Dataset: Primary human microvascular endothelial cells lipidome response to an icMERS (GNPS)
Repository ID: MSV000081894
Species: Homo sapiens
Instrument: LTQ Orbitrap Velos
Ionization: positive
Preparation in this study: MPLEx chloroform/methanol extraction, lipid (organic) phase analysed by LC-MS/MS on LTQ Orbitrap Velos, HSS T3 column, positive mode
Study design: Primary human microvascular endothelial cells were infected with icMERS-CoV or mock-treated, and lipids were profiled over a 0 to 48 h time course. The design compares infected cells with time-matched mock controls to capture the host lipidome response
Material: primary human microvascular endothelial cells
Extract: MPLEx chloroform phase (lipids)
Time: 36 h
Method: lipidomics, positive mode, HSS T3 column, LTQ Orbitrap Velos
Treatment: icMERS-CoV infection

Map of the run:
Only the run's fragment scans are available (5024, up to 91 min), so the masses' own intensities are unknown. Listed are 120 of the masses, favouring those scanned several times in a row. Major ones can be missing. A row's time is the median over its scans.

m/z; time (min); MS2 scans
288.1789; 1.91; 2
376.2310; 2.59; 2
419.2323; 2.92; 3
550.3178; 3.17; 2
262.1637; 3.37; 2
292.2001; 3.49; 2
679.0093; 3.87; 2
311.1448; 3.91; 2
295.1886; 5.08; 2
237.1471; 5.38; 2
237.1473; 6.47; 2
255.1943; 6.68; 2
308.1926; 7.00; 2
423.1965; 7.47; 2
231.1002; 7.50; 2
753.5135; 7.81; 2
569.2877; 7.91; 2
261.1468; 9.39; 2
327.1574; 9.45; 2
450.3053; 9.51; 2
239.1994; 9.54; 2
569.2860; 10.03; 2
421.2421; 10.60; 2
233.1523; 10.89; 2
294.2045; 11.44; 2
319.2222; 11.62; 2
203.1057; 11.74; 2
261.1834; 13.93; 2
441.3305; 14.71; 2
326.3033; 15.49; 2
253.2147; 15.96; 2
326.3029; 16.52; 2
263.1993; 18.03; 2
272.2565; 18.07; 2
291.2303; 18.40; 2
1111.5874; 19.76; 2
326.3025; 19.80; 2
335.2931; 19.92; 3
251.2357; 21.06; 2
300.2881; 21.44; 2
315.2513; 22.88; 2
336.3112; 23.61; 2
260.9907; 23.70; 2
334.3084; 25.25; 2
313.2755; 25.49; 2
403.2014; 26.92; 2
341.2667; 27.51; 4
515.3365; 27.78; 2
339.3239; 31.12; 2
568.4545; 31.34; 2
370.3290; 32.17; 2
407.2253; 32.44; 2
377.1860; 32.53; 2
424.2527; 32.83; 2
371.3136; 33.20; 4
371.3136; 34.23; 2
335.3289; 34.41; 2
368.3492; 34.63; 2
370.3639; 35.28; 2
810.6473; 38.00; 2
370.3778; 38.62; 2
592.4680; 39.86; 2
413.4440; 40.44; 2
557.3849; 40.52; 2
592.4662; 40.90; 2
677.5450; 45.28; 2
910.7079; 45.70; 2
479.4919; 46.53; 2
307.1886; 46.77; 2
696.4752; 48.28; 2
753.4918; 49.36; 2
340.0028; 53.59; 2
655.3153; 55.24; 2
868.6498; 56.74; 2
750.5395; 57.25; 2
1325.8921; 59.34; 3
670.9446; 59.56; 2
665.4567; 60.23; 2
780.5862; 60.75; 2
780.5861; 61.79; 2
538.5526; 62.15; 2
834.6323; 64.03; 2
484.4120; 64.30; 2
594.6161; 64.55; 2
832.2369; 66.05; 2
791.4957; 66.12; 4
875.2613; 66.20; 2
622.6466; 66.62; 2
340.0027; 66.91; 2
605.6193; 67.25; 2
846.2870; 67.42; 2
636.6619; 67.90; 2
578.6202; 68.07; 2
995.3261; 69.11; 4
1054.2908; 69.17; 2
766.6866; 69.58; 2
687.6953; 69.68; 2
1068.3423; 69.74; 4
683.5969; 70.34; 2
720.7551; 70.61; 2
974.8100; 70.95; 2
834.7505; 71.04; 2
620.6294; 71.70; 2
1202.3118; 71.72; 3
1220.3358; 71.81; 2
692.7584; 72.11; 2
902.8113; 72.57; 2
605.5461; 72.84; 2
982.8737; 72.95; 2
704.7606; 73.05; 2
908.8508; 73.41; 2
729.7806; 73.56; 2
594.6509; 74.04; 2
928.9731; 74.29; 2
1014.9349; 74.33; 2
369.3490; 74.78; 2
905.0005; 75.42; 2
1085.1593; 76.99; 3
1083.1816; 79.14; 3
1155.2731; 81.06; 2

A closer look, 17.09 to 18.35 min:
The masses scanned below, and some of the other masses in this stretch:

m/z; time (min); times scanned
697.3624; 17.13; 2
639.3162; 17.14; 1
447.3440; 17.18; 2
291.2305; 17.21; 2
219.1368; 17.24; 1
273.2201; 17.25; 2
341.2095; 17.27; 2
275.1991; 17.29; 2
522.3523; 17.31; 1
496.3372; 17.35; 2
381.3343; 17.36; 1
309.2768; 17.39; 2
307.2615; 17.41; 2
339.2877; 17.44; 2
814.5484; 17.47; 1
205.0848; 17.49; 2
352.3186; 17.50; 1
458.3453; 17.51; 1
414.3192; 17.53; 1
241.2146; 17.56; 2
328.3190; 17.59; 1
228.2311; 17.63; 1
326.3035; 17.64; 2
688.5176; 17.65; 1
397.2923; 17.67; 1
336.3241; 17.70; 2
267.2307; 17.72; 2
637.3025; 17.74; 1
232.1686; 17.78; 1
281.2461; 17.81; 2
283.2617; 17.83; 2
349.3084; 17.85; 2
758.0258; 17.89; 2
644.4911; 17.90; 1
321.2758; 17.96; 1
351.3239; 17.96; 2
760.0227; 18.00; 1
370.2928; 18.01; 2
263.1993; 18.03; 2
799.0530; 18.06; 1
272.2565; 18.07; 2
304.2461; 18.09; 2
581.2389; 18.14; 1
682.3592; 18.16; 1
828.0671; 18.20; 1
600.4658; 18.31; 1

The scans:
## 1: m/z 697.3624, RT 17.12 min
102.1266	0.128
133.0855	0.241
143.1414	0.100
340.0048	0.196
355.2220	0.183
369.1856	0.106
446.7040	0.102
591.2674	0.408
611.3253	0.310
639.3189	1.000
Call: Fragments with one fitting formula: 133.0855 C6H13O3+, 102.1266 C6H16N+. Possible markers: 133.0855 (polyethylene glycol unit).

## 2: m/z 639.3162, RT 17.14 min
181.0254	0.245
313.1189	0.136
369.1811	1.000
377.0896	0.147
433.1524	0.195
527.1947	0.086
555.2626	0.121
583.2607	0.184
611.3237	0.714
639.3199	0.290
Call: Mass differences fit CO to 611.3237. Formula candidates: C33H53O8P2+ 0.09.

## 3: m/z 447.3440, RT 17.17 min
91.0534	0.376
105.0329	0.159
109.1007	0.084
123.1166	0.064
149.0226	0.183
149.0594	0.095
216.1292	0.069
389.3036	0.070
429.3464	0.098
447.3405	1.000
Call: Formula candidates: C28H47O4+ 0.57. Assuming C28H47O4+: peaks explained: 389.3036 C25H41O3+, 149.0594 C9H9O2+, 149.0226 C8H5O3+, 123.1166 C9H15+, 109.1007 C8H13+, 105.0329 C7H5O+, 91.0534 C7H7+.

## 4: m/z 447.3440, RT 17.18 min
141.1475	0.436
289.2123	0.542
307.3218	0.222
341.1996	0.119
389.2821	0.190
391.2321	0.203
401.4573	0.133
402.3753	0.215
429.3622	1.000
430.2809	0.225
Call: The ion is C28H47O4+. A better scan would help confirm this. Much of the strong signal is not assigned to this ion.

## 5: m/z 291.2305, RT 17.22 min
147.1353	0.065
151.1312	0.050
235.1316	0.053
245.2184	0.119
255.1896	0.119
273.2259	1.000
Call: The ion is C19H31O2+. A better scan would help confirm this. Much of the strong signal is not assigned to this ion.

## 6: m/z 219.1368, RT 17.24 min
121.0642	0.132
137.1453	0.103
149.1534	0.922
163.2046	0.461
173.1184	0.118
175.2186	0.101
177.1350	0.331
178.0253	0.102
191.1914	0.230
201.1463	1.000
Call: The ion is C14H19O2+. A better scan would help confirm this. Much of the strong signal is not assigned to this ion.

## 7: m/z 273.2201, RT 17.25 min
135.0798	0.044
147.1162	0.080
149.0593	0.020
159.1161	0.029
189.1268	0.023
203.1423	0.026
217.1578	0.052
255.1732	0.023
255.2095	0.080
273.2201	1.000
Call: The ion is C19H29O+. (p = 1.00).
Annotated peaks:
- 135.0798 C9H11O+
- 147.1162 C11H15+
- 159.1161 C12H15+
- 189.1268 C13H17O+ (loss of C6H12)
- 203.1423 C14H19O+ (loss of C5H10)
- 217.1578 C15H21O+ (loss of C4H8)
- 255.2095 C19H27+ (loss of H2O)
- 273.2201 C19H29O+ precursor

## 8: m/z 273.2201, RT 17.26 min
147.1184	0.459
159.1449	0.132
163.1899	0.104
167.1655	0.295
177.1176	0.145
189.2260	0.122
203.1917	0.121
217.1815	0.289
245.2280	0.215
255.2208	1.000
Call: The ion is C19H29O+. A better scan would help confirm this. Much of the strong signal is not assigned to this ion.

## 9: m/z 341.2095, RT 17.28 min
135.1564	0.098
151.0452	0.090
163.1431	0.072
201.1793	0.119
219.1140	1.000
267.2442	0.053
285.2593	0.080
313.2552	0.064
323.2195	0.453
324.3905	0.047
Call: The ion is C22H29O3+. A better scan would help confirm this. Much of the strong signal is not assigned to this ion.

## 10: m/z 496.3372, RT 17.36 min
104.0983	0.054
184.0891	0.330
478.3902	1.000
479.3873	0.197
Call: The ion is C24H51NO7P+. A better scan would help confirm this. Much of the strong signal is not assigned to this ion.

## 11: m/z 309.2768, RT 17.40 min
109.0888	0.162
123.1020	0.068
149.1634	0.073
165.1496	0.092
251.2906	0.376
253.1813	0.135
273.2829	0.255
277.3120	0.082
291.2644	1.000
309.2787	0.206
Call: The ion is C20H37O2+. A better scan would help confirm this.

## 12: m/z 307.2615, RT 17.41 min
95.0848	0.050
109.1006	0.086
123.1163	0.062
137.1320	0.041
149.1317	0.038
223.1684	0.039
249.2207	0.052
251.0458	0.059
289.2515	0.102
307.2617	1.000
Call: The ion is C20H35O2+. (p = 1.00).
Annotated peaks:
- 95.0848 C7H11+
- 109.1006 C8H13+
- 123.1163 C9H15+
- 137.1320 C10H17+
- 149.1317 C11H17+
- 223.1684 C14H23O2+ (loss of C6H12)
- 249.2207 C17H29O+ (loss of C3H6O)
- 289.2515 C20H33O+ (loss of H2O)
- 307.2617 C20H35O2+ precursor

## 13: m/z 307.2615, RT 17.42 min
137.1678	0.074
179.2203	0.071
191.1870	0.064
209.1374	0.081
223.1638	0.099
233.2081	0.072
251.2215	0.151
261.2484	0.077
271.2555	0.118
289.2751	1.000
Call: The ion is C20H35O2+. A better scan would help confirm this. Much of the strong signal is not assigned to this ion.

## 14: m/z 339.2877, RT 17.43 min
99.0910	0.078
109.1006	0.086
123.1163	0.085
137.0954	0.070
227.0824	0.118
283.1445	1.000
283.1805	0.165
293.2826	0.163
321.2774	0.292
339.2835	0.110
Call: The ion is C21H39O3+.

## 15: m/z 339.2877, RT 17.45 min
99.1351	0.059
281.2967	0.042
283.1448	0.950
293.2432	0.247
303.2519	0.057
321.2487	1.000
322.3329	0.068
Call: The ion is C21H39O3+. A better scan would help confirm this. Much of the strong signal is not assigned to this ion.

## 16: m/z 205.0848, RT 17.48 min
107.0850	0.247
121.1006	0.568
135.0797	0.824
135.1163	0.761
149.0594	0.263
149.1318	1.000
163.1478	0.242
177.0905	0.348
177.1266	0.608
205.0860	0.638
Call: The ion is C12H13O3+.

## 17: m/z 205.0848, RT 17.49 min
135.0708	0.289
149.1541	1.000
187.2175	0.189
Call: The ion is C12H13O3+. A better scan would help confirm this. Much of the strong signal is not assigned to this ion.

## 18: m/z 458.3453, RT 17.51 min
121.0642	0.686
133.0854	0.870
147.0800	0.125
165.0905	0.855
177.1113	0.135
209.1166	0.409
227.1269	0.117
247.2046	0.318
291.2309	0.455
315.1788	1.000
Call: Tentatively CCCCCCC(C)(C)c1ccc(OCCOCCOCCOCCOCCO)cc1 or a related isomer (C25H44O6, [M+NH4]+). (p = 0.52). Likely class: Benzene and substituted derivatives.
Candidates for C25H44O6 [M+NH4]+, with the chance of each:
- 30% CCCCCCC(C)(C)c1ccc(OCCOCCOCCOCCOCCO)cc1
- 11% CCCCCCCCCc1ccc(OCCOCCOCCOCCOCCO)cc1
- 4% CCCCCC(C)(CC)c1ccc(OCCOCCOCCOCCOCCO)cc1
- 4% CCC(C)CCC(CC)c1ccc(OCCOCCOCCOCCOCCO)cc1
- 51% none of these
Annotated peaks:
- 121.0642 C8H9O+
- 147.0800 C10H11O+
- 165.0905 C10H13O2+
- 209.1166 C12H17O3+
- 227.1269 C12H19O4+
- 247.2046 C17H27O+
- 315.1788 C16H27O6+

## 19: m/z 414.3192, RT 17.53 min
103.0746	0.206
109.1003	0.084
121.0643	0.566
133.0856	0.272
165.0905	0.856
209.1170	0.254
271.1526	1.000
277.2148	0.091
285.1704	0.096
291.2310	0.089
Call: C23H44NO5+; most likely C23H40O5 as [M+NH4]+. No structure assigned. (p = 0.95).
Candidates for C23H40O5 [M+NH4]+, with the chance of each:
- 16% CCCCCCC(C)(C)c1ccc(OCCOCCOCCOCCO)cc1
- 84% none of these
Annotated peaks:
- 103.0746 C5H11O2+
- 109.1003 C8H13+
- 121.0643 C8H9O+
- 165.0905 C10H13O2+
- 209.1170 C12H17O3+
- 271.1526 C14H23O5+

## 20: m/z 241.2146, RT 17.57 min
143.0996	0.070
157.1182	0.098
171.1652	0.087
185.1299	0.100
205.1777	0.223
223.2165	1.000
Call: The ion is C15H29O2+. A better scan would help confirm this. Much of the strong signal is not assigned to this ion.

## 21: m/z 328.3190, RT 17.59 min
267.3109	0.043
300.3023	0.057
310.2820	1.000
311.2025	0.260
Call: Best ion formula, uncertain: C20H42NO2+. Much of the strong signal is not assigned to this ion.

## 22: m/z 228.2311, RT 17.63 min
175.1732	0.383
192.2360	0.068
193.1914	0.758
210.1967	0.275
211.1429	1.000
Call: The ion is C14H30NO+. A better scan would help confirm this.

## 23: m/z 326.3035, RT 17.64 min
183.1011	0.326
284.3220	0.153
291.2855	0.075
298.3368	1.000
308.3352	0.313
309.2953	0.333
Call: The ion is C20H40NO2+. A better scan would help confirm this. Much of the strong signal is not assigned to this ion.

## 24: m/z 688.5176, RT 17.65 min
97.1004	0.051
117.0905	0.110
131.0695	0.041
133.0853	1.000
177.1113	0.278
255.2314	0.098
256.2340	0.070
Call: Tentatively CCCCCCCCCCCCOCCOCCOCCOCCOCCOCCOCCOCCOCCOCCOCCO or a related isomer (C34H70O12, [M+NH4]+). (p = 0.68).
Annotated peaks:
- 97.1004 C7H13+
- 117.0905 C6H13O2+
- 131.0695 C6H11O3+
- 133.0853 C6H13O3+
- 177.1113 C8H17O4+
- 255.2314 C16H31O2+

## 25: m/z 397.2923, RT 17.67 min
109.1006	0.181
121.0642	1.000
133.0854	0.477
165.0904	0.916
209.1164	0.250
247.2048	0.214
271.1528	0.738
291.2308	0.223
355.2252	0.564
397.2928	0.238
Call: Tentatively nonoxynol 4, CCCCCCCCCc1ccc(OCCOCCOCCOCCO)cc1 or a related isomer (C23H40O5, [M+H]+). (p = 0.51).
Candidates for C23H40O5 [M+H]+, with the chance of each:
- 8% nonoxynol 4, CCCCCCCCCc1ccc(OCCOCCOCCOCCO)cc1
- 6% CCCCCCC(C)(C)c1ccc(OCCOCCOCCOCCO)cc1
- 86% none of these
Annotated peaks:
- 109.1006 C8H13+
- 121.0642 C8H9O+
- 165.0904 C10H13O2+
- 209.1164 C12H17O3+
- 247.2048 C17H27O+
- 271.1528 C14H23O5+
- 291.2308 C19H31O2+
- 397.2928 C23H41O5+ precursor

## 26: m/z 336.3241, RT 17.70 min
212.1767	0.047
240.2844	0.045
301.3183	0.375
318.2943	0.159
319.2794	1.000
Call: The ion is C22H42NO+. A better scan would help confirm this. Much of the strong signal is not assigned to this ion.

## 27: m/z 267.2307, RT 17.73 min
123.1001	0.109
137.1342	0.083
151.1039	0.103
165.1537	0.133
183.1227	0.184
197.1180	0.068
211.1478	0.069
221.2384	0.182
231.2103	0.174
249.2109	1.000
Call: The ion is C17H31O2+. A better scan would help confirm this. Much of the strong signal is not assigned to this ion.

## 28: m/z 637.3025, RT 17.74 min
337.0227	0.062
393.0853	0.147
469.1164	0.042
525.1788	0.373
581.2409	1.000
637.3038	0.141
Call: Mass differences fit C4H8 to 581.2409. Formula candidates: C29H49O15+ 0.85. Assuming C29H49O15+: peaks explained: 581.2409 C25H41O15+, 525.1788 C21H33O15+, 469.1164 C17H25O15+, 393.0853 C11H21O15+.

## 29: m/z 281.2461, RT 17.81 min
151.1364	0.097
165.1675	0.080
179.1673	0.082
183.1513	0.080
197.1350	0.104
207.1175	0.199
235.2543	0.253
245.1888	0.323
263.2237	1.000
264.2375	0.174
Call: The ion is C18H33O2+. A better scan would help confirm this. Much of the strong signal is not assigned to this ion.

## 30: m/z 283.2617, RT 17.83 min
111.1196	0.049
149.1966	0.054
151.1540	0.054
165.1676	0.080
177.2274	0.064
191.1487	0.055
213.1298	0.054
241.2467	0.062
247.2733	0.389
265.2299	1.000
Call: The ion is C18H35O2+. A better scan would help confirm this. Much of the strong signal is not assigned to this ion.

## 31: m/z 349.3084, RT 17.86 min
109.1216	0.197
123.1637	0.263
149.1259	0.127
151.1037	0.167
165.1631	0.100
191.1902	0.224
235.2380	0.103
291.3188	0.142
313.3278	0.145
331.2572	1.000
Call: The ion is C23H41O2+. A better scan would help confirm this. Much of the strong signal is not assigned to this ion.

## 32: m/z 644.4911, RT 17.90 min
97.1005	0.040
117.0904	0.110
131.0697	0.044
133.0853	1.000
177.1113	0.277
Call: Tentatively CCCCCCCCCCCCOCCOCCOCCOCCOCCOCCOCCOCCOCCOCCO or a related isomer (C32H66O11, [M+NH4]+). (p = 0.70).
Annotated peaks:
- 97.1005 C7H13+
- 117.0904 C6H13O2+
- 131.0697 C6H11O3+
- 133.0853 C6H13O3+
- 177.1113 C8H17O4+

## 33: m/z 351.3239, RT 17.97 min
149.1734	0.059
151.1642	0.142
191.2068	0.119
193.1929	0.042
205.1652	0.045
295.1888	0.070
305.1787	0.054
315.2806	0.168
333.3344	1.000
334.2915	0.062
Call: Best ion formula, uncertain: C23H43O2+. A better scan would help confirm this. Much of the strong signal is not assigned to this ion.

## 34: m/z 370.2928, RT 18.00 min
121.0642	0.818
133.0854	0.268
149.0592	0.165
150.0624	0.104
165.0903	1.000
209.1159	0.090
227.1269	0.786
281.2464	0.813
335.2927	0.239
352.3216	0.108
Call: C21H40NO4+; most likely C21H36O4 as [M+NH4]+. No structure assigned. (p = 0.84).
Annotated peaks:
- 121.0642 C8H9O+
- 149.0592 C9H9O2+
- 165.0903 C10H13O2+
- 227.1269 C12H19O4+
- 281.2464 C18H33O2+ (loss of C3H7NO2)

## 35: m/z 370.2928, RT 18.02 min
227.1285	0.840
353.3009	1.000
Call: The ion is C21H40NO4+. A better scan would help confirm this. Much of the strong signal is not assigned to this ion.

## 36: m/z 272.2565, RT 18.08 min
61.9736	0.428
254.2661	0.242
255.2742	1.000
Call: Best ion formula, uncertain: C16H34NO2+. Much of the strong signal is not assigned to this ion.

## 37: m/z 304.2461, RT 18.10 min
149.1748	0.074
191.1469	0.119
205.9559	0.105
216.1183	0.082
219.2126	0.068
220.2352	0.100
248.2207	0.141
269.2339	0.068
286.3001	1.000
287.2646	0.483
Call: Best ion formula, uncertain: C16H34NO4+. A better scan would help confirm this. Much of the strong signal is not assigned to this ion.

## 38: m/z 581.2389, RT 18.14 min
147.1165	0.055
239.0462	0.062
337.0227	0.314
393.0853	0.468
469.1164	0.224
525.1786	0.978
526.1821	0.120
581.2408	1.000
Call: Mass differences fit C4H8 to 525.1786. Fragments with one fitting formula: 147.1165 C11H15+.

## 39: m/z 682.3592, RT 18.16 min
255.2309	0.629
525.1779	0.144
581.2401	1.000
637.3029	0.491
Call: Mass differences fit C2H7N to 637.3029. Formula candidates: C31H56NO15+ 0.46.

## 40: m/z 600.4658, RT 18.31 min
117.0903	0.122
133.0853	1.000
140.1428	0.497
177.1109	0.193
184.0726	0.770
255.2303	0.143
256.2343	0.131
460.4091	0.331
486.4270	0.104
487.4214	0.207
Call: Fragments with one fitting formula: 140.1428 C9H18N+, 133.0853 C6H13O3+, 117.0903 C6H13O2+. Possible markers: 133.0853 (polyethylene glycol unit).

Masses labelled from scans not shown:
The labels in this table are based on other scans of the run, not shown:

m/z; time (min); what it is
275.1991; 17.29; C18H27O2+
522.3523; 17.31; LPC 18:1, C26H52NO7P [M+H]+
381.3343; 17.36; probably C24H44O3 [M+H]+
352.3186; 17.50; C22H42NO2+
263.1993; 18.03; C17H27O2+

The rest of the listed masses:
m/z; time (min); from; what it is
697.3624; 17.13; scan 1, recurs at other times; no label (perhaps background, or a peak's tail)
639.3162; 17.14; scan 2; no label
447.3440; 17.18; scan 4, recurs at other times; probably C28H47O4+ (the spectrum may be mixed) (perhaps background, or a peak's tail)
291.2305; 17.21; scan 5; probably C19H31O2+ (the spectrum may be mixed)
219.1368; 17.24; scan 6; probably C14H19O2+ (the spectrum may be mixed)
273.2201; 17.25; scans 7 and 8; C19H29O+
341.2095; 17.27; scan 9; probably C22H29O3+ (the spectrum may be mixed)
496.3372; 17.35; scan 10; probably C24H51NO7P+ (the spectrum may be mixed)
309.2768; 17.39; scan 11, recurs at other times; probably C20H37O2+ (perhaps background, or a peak's tail)
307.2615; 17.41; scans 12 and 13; C20H35O2+
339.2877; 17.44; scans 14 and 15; probably C21H39O3+
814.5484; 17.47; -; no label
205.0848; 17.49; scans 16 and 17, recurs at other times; probably C12H13O3+ (perhaps background, or a peak's tail)
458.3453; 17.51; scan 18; tentatively CCCCCCC(C)(C)c1ccc(OCCOCCOCCOCCOCCO)cc1 or an isomer, C25H44O6 [M+NH4]+, usually a lab contaminant
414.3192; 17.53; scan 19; probably C23H40O5 [M+NH4]+
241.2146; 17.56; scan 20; probably C15H29O2+ (the spectrum may be mixed)
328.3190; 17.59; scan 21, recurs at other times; tentatively C20H42NO2+ (the spectrum may be mixed) (perhaps background, or a peak's tail)
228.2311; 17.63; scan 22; probably C14H30NO+
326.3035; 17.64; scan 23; probably C20H40NO2+ (the spectrum may be mixed)
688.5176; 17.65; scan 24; tentatively CCCCCCCCCCCCOCCOCCOCCOCCOCCOCCOCCOCCOCCOCCOCCO or an isomer, C34H70O12 [M+NH4]+, usually a lab contaminant
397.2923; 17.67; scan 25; tentatively nonoxynol 4 or an isomer, C23H40O5 [M+H]+, usually a lab contaminant
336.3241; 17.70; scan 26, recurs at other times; probably C22H42NO+ (the spectrum may be mixed) (perhaps background, or a peak's tail)
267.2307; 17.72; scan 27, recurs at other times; probably C17H31O2+ (the spectrum may be mixed) (perhaps background, or a peak's tail)
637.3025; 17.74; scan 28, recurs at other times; no label (perhaps background, or a peak's tail)
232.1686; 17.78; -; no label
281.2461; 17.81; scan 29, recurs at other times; probably C18H33O2+ (the spectrum may be mixed) (perhaps background, or a peak's tail)
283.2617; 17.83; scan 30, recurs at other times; probably C18H35O2+ (the spectrum may be mixed) (perhaps background, or a peak's tail)
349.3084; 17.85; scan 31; probably C23H41O2+ (the spectrum may be mixed)
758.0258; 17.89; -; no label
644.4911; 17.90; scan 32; tentatively CCCCCCCCCCCCOCCOCCOCCOCCOCCOCCOCCOCCOCCOCCO or an isomer, C32H66O11 [M+NH4]+, usually a lab contaminant
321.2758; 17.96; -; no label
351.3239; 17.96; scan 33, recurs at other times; tentatively C23H43O2+ (the spectrum may be mixed) (perhaps background, or a peak's tail)
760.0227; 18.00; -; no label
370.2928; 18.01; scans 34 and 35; probably C21H36O4 [M+NH4]+, in a PEG-type series, so probably a contaminant
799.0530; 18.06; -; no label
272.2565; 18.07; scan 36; tentatively C16H34NO2+ (the spectrum may be mixed)
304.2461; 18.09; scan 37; tentatively C16H34NO4+ (the spectrum may be mixed)
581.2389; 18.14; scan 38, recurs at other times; no label (perhaps background, or a peak's tail)
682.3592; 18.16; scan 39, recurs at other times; no label (perhaps background, or a peak's tail)
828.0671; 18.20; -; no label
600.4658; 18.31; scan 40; no label